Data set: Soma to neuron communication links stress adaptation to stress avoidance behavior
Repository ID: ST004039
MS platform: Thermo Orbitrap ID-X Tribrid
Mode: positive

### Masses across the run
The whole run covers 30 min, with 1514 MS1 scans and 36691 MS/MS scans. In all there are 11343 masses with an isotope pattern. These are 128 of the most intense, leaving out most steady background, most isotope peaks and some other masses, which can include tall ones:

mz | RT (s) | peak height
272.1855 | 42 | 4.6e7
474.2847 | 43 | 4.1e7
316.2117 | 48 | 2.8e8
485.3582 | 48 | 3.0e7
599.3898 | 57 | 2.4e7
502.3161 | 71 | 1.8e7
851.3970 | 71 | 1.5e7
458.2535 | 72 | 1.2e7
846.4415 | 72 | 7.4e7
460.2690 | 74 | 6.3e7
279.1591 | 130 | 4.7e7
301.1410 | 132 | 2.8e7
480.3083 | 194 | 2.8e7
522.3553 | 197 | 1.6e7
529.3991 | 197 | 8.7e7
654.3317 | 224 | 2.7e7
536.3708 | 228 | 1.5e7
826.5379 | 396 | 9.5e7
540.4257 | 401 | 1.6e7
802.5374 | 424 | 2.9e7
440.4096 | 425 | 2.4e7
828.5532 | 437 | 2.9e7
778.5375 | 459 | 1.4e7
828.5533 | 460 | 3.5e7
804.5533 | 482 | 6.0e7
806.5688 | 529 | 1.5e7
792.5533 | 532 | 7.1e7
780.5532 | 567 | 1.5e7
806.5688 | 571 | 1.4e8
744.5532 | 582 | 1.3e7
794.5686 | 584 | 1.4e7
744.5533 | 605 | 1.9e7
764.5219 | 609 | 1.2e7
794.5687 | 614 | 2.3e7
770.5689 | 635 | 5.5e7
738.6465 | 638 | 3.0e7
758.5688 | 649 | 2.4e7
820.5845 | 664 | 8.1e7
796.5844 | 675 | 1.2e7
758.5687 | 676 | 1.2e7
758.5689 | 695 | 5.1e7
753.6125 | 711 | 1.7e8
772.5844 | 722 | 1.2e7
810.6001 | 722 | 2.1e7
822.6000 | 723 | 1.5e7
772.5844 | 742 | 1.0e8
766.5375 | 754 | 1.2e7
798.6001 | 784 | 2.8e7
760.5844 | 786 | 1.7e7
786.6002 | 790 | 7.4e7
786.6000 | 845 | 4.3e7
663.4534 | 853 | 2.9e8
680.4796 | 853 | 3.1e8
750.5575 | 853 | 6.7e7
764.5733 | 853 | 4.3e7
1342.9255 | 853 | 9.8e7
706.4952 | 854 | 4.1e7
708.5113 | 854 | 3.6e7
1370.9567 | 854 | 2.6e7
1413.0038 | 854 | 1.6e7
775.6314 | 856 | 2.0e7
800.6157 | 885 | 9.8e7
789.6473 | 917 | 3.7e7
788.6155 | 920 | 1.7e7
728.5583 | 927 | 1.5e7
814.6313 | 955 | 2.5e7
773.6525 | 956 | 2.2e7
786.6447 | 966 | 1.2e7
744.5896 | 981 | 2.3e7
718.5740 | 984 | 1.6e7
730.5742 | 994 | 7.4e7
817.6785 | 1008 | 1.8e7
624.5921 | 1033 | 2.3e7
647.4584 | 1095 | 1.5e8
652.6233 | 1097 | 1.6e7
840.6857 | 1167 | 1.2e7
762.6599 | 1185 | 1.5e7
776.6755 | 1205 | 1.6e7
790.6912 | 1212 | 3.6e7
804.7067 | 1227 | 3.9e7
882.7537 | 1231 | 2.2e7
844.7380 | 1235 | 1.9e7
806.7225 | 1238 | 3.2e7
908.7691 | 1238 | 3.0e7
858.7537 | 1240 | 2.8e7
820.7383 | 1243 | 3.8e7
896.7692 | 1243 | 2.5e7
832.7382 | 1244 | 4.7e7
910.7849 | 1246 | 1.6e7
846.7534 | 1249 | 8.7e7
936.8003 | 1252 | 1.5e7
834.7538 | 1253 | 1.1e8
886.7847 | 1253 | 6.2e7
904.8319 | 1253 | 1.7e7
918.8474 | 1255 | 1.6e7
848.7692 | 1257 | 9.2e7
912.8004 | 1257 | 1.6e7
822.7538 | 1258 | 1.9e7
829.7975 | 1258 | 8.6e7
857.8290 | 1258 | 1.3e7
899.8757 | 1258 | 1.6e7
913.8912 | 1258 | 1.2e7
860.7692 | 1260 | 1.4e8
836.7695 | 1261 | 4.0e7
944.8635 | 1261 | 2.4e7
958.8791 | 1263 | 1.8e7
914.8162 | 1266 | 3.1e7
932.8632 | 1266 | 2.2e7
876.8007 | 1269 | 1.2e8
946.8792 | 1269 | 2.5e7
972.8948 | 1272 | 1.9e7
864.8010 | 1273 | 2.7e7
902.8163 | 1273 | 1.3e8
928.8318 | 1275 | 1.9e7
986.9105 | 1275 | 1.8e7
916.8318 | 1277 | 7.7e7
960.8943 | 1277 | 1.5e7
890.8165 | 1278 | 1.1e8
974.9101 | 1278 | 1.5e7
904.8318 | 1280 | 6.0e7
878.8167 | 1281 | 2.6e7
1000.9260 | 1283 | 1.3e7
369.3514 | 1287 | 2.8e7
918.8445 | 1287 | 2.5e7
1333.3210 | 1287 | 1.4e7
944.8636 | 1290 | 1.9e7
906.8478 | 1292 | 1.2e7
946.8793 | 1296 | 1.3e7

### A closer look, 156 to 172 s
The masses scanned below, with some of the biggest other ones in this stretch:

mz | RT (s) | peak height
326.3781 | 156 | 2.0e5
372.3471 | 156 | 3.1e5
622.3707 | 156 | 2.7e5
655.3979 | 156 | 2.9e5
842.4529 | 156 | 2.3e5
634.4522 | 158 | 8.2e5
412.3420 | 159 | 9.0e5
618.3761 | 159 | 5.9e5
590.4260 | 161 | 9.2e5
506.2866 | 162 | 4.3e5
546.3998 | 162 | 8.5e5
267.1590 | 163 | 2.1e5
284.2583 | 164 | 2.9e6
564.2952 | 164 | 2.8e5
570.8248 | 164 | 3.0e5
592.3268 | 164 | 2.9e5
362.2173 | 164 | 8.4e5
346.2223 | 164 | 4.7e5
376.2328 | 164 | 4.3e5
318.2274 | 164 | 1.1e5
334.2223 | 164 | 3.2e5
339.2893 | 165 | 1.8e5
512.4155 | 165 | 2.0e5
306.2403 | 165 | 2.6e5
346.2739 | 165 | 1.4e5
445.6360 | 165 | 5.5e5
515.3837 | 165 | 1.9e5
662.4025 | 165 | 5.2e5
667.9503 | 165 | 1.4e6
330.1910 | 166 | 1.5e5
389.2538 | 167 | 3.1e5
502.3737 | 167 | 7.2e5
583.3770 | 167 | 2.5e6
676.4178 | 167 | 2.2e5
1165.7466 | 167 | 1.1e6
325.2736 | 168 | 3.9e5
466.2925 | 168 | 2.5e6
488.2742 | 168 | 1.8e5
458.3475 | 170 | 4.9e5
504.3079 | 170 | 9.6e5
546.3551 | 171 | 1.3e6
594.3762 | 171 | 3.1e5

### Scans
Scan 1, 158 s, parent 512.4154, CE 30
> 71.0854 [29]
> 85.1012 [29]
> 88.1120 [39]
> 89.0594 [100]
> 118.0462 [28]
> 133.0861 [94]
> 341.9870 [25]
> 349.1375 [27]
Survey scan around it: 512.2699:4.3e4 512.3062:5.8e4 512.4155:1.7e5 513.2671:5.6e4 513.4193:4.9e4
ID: Composition C26H58NO8+; not identified further. Likely class: Organooxygen compounds.
Fragment ions: 71.0854 = C5H11+ | 85.1012 = C6H13+ | 89.0594 = C4H9O2+ | 133.0861 = C6H13O3+

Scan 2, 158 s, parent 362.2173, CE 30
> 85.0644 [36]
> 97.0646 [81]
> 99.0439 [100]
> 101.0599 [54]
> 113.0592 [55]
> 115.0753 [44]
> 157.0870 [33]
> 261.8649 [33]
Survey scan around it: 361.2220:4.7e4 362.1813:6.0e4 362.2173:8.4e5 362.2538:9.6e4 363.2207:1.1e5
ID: C17H32NO7+; most likely C17H28O7 as [M+NH4]+. No structure assigned.
Fragment ions: 85.0644 = C5H9O+ | 97.0646 = C6H9O+ | 99.0439 = C5H7O2+ | 101.0599 = C5H9O2+ | 113.0592 = C6H9O2+ | 115.0753 = C6H11O2+
Structure candidates for C17H28O7 [M+NH4]+, most likely first: [6-oxo-6-(2-prop-2-enoyloxyethoxy)hexyl] 6-hydroxyhexanoate, C=CC(=O)OCCOC(=O)CCCCCOC(=O)CCCCCO, p=11% | C=CC(=O)OCCCOC(C1COC(C)(C)O1)C1COC(C)(C)O1, p=4% | other, p=85%

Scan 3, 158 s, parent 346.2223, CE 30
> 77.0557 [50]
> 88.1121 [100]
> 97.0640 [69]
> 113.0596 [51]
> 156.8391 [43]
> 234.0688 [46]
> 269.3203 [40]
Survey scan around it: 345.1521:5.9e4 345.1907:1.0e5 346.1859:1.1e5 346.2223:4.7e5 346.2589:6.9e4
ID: Ion formula probably C17H32NO6+.
Fragment ions: 88.1121 = C5H14N+ | 97.0640 = C6H9O+ | 113.0596 = C6H9O2+

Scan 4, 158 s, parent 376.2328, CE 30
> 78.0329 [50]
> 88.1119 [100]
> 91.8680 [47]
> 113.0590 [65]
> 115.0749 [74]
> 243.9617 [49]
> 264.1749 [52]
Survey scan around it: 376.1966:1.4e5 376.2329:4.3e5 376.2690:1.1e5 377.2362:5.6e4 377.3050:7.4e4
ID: Composition C18H34NO7+; not identified further. A better scan would help confirm this.
Fragment ions: 78.0329 = C5H4N+ | 88.1119 = C5H14N+ | 113.0590 = C6H9O2+ | 115.0749 = C6H11O2+

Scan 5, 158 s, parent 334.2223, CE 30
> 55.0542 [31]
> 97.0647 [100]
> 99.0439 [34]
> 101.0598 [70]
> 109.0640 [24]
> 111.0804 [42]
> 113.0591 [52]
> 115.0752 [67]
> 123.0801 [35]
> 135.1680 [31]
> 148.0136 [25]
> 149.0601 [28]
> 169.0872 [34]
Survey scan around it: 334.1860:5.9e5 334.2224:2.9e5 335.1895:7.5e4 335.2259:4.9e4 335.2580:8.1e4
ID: C16H32NO6+; most likely C16H28O6 as [M+NH4]+. No structure assigned. The spectrum may be mixed.
Fragment ions: 55.0542 = C4H7+ | 97.0647 = C6H9O+ | 99.0439 = C5H7O2+ | 101.0598 = C5H9O2+ | 109.0640 = C7H9O+ | 111.0804 = C7H11O+ | 113.0591 = C6H9O2+ | 115.0752 = C6H11O2+ | 123.0801 = C8H11O+ | 149.0601 = C9H9O2+

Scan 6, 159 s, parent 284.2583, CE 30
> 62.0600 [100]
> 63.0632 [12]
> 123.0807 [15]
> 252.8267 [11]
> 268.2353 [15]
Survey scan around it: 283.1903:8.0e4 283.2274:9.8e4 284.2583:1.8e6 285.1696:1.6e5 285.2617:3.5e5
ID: NAE 15:1, C17H33NO2, [M+H]+; N-acylethanolamine by its class-specific fragments. Double-bond position and branching are not determined.
Fragment ions: 62.0600 = C2H8NO+ | 123.0807 = C8H11O+

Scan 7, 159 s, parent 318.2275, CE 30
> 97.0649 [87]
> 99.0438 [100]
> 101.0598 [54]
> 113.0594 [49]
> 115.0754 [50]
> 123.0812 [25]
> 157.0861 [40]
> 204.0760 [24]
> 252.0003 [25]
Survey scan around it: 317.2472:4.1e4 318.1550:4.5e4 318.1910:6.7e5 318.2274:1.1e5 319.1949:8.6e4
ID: Ion formula probably C16H32NO5+. The spectrum may be mixed.
Fragment ions: 97.0649 = C6H9O+ | 99.0438 = C5H7O2+ | 101.0598 = C5H9O2+ | 113.0594 = C6H9O2+ | 115.0754 = C6H11O2+ | 123.0812 = C8H11O+ | 157.0861 = C8H13O3+

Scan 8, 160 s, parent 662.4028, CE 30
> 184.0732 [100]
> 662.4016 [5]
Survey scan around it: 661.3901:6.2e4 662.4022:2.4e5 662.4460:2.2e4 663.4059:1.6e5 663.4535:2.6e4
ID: C33H61NO10P+; most likely C33H60NO10P as [M+H]+. No structure assigned.
Fragment ions: 184.0732 = C5H15NO4P+ | 662.4016 = C33H61NO10P+ precursor

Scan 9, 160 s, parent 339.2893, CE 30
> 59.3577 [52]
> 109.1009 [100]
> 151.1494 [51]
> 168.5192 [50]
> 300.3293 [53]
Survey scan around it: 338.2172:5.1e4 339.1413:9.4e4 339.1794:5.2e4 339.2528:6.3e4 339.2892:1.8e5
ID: Ion formula probably C21H39O3+. Some main peaks are unassigned, so the spectrum may be mixed. The spectrum may be mixed.

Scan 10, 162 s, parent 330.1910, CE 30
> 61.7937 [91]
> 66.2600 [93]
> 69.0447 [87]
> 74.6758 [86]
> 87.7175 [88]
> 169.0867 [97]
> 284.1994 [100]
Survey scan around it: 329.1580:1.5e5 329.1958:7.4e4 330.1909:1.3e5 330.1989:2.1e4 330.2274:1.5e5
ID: Ion formula probably C16H28NO6+. A better scan would help confirm this. Some main peaks are unassigned, so the spectrum may be mixed. The spectrum may be mixed.

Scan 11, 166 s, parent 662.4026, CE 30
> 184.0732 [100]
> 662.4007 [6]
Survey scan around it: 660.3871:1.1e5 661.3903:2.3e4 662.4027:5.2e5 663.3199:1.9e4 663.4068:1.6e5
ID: C33H61NO10P+; most likely C33H60NO10P as [M+H]+. No structure assigned.
Fragment ions: 184.0732 = C5H15NO4P+ | 662.4007 = C33H61NO10P+ precursor

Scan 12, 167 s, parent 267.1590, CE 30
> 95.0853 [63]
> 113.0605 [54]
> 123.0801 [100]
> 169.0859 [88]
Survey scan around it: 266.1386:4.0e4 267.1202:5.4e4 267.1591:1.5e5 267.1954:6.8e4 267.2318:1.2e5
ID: Composition C15H23O4+; not identified further.
Fragment ions: 95.0853 = C7H11+ | 113.0605 = C6H9O2+ | 123.0801 = C8H11O+ | 169.0859 = C9H13O3+
Structure candidates for C15H22O4 [M+H]+, most likely first: CCC(C)(C)C(=O)OC1C2CC3C1OC(=O)C3(C)C2, p=26% | Trichodermarin A, CC1=CC23OC4CC(O)C(C)(C4(CO)O2)C3(C)CC1, p=12% | other, p=62%

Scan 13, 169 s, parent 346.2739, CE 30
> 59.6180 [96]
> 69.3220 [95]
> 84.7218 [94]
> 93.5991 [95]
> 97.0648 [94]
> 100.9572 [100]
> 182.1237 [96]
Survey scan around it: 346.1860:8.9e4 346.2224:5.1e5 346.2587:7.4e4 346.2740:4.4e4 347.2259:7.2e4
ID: Ion formula probably C22H36NO2+. A better scan would help confirm this. Some main peaks are unassigned, so the spectrum may be mixed. The spectrum may be mixed.

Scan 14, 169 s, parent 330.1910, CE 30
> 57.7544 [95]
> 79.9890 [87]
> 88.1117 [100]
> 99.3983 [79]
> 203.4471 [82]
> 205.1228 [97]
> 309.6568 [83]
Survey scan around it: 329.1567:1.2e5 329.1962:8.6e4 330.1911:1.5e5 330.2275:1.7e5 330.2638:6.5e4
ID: Ion formula probably C16H28NO6+. Some main peaks are unassigned, so the spectrum may be mixed. The spectrum may be mixed.

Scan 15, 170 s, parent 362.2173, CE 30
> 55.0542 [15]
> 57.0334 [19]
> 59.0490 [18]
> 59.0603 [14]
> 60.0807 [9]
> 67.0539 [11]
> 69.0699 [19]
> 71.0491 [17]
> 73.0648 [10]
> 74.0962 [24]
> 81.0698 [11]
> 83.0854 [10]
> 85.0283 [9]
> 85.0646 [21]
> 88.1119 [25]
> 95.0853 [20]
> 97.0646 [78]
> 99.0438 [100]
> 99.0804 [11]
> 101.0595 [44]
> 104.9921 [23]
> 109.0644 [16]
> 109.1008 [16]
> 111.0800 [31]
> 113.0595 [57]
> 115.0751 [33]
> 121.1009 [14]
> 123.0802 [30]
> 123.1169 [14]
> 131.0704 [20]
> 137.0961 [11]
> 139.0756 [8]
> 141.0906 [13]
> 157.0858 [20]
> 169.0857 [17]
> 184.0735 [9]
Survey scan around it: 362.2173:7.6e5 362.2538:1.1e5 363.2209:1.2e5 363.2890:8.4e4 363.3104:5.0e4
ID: Composition C17H32NO7+; not identified further.
Fragment ions: 55.0542 = C4H7+ | 57.0334 = C3H5O+ | 59.0490 = C3H7O+ | 67.0539 = C5H7+ | 69.0699 = C5H9+ | 71.0491 = C4H7O+ | 73.0648 = C4H9O+ | 81.0698 = C6H9+ | 83.0854 = C6H11+ | 85.0283 = C4H5O2+ | 85.0646 = C5H9O+ | 95.0853 = C7H11+ | 97.0646 = C6H9O+ | 99.0438 = C5H7O2+ | 99.0804 = C6H11O+ | 101.0595 = C5H9O2+ | 109.0644 = C7H9O+ | 109.1008 = C8H13+ | 111.0800 = C7H11O+ | 113.0595 = C6H9O2+ | 115.0751 = C6H11O2+ | 121.1009 = C9H13+ | 123.0802 = C8H11O+ | 123.1169 = C9H15+ | 131.0704 = C6H11O3+ | 137.0961 = C9H13O+ | 139.0756 = C8H11O2+ | 141.0906 = C8H13O2+ | 157.0858 = C8H13O3+ | 169.0857 = C9H13O3+

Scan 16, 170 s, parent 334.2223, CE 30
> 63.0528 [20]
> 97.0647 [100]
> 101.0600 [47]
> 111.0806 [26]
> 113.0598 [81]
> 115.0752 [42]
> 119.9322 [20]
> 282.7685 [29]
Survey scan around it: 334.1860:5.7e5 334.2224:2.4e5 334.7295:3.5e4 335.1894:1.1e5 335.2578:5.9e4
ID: Composition C16H32NO6+; not identified further.
Fragment ions: 97.0647 = C6H9O+ | 101.0600 = C5H9O2+ | 111.0806 = C7H11O+ | 113.0598 = C6H9O2+ | 115.0752 = C6H11O2+

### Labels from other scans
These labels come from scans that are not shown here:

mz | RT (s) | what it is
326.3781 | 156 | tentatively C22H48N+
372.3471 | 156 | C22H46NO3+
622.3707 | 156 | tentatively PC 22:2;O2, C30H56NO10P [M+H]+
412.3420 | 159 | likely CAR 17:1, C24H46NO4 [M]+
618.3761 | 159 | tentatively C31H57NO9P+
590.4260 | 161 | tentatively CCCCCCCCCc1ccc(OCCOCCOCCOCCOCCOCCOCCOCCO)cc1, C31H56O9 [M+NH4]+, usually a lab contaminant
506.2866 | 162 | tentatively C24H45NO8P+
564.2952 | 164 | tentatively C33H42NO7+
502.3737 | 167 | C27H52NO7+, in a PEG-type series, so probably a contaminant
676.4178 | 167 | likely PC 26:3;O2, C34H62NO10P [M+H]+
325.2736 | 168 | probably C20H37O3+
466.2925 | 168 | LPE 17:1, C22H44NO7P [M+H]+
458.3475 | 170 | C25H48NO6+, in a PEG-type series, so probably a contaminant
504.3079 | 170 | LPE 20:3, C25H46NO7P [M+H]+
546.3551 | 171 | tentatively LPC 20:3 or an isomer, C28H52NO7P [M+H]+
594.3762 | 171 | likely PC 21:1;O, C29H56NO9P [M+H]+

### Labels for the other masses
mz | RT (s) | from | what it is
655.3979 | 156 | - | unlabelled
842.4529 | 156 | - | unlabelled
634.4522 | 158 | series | likely a PEG-type polymer or detergent, one of a series with steps of C2H4O
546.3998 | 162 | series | likely a PEG-type polymer or detergent, one of a series with steps of C2H4O
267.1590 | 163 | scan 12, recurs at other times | C15H23O4+ (perhaps background, or a peak's tail)
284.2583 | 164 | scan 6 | NAE 15:1, C17H33NO2 [M+H]+
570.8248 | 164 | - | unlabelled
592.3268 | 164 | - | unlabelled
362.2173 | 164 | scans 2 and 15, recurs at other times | probably C17H28O7 [M+NH4]+ (perhaps background, or a peak's tail)
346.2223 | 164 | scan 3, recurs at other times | tentatively C17H32NO6+ (perhaps background, or a peak's tail)
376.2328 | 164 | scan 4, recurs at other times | probably C18H34NO7+ (perhaps background, or a peak's tail)
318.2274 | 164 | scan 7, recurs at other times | tentatively C16H32NO5+ (the spectrum may be mixed) (perhaps background, or a peak's tail)
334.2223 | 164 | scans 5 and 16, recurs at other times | probably C16H28O6 [M+NH4]+ (the spectrum may be mixed) (perhaps background, or a peak's tail)
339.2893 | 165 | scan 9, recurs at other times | tentatively C21H39O3+ (the spectrum may be mixed) (perhaps background, or a peak's tail)
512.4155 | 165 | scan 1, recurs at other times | C26H58NO8+ (perhaps background, or a peak's tail)
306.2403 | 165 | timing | probably [M+Na]+ of the molecule that gives 284.2583 (NAE 15:1)
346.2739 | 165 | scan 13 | tentatively C22H36NO2+ (the spectrum may be mixed)
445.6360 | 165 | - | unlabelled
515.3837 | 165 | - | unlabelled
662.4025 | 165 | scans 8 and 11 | probably C33H60NO10P [M+H]+
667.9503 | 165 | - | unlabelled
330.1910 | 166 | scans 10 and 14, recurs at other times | tentatively C16H28NO6+ (the spectrum may be mixed) (perhaps background, or a peak's tail)
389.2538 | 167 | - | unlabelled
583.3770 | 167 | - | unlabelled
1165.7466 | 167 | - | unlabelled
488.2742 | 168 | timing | probably [M+Na]+ of the molecule that gives 466.2925 (LPE 17:1)

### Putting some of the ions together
- At 164 s, 2 masses probably come from one molecule, NAE 15:1 (C17H33NO2): 284.2583 [M+H]+ and 306.2403 [M+Na]+.
- At 168 s, 2 masses probably come from one molecule, LPE 17:1 (C22H44NO7P): 466.2925 [M+H]+ and 488.2742 [M+Na]+.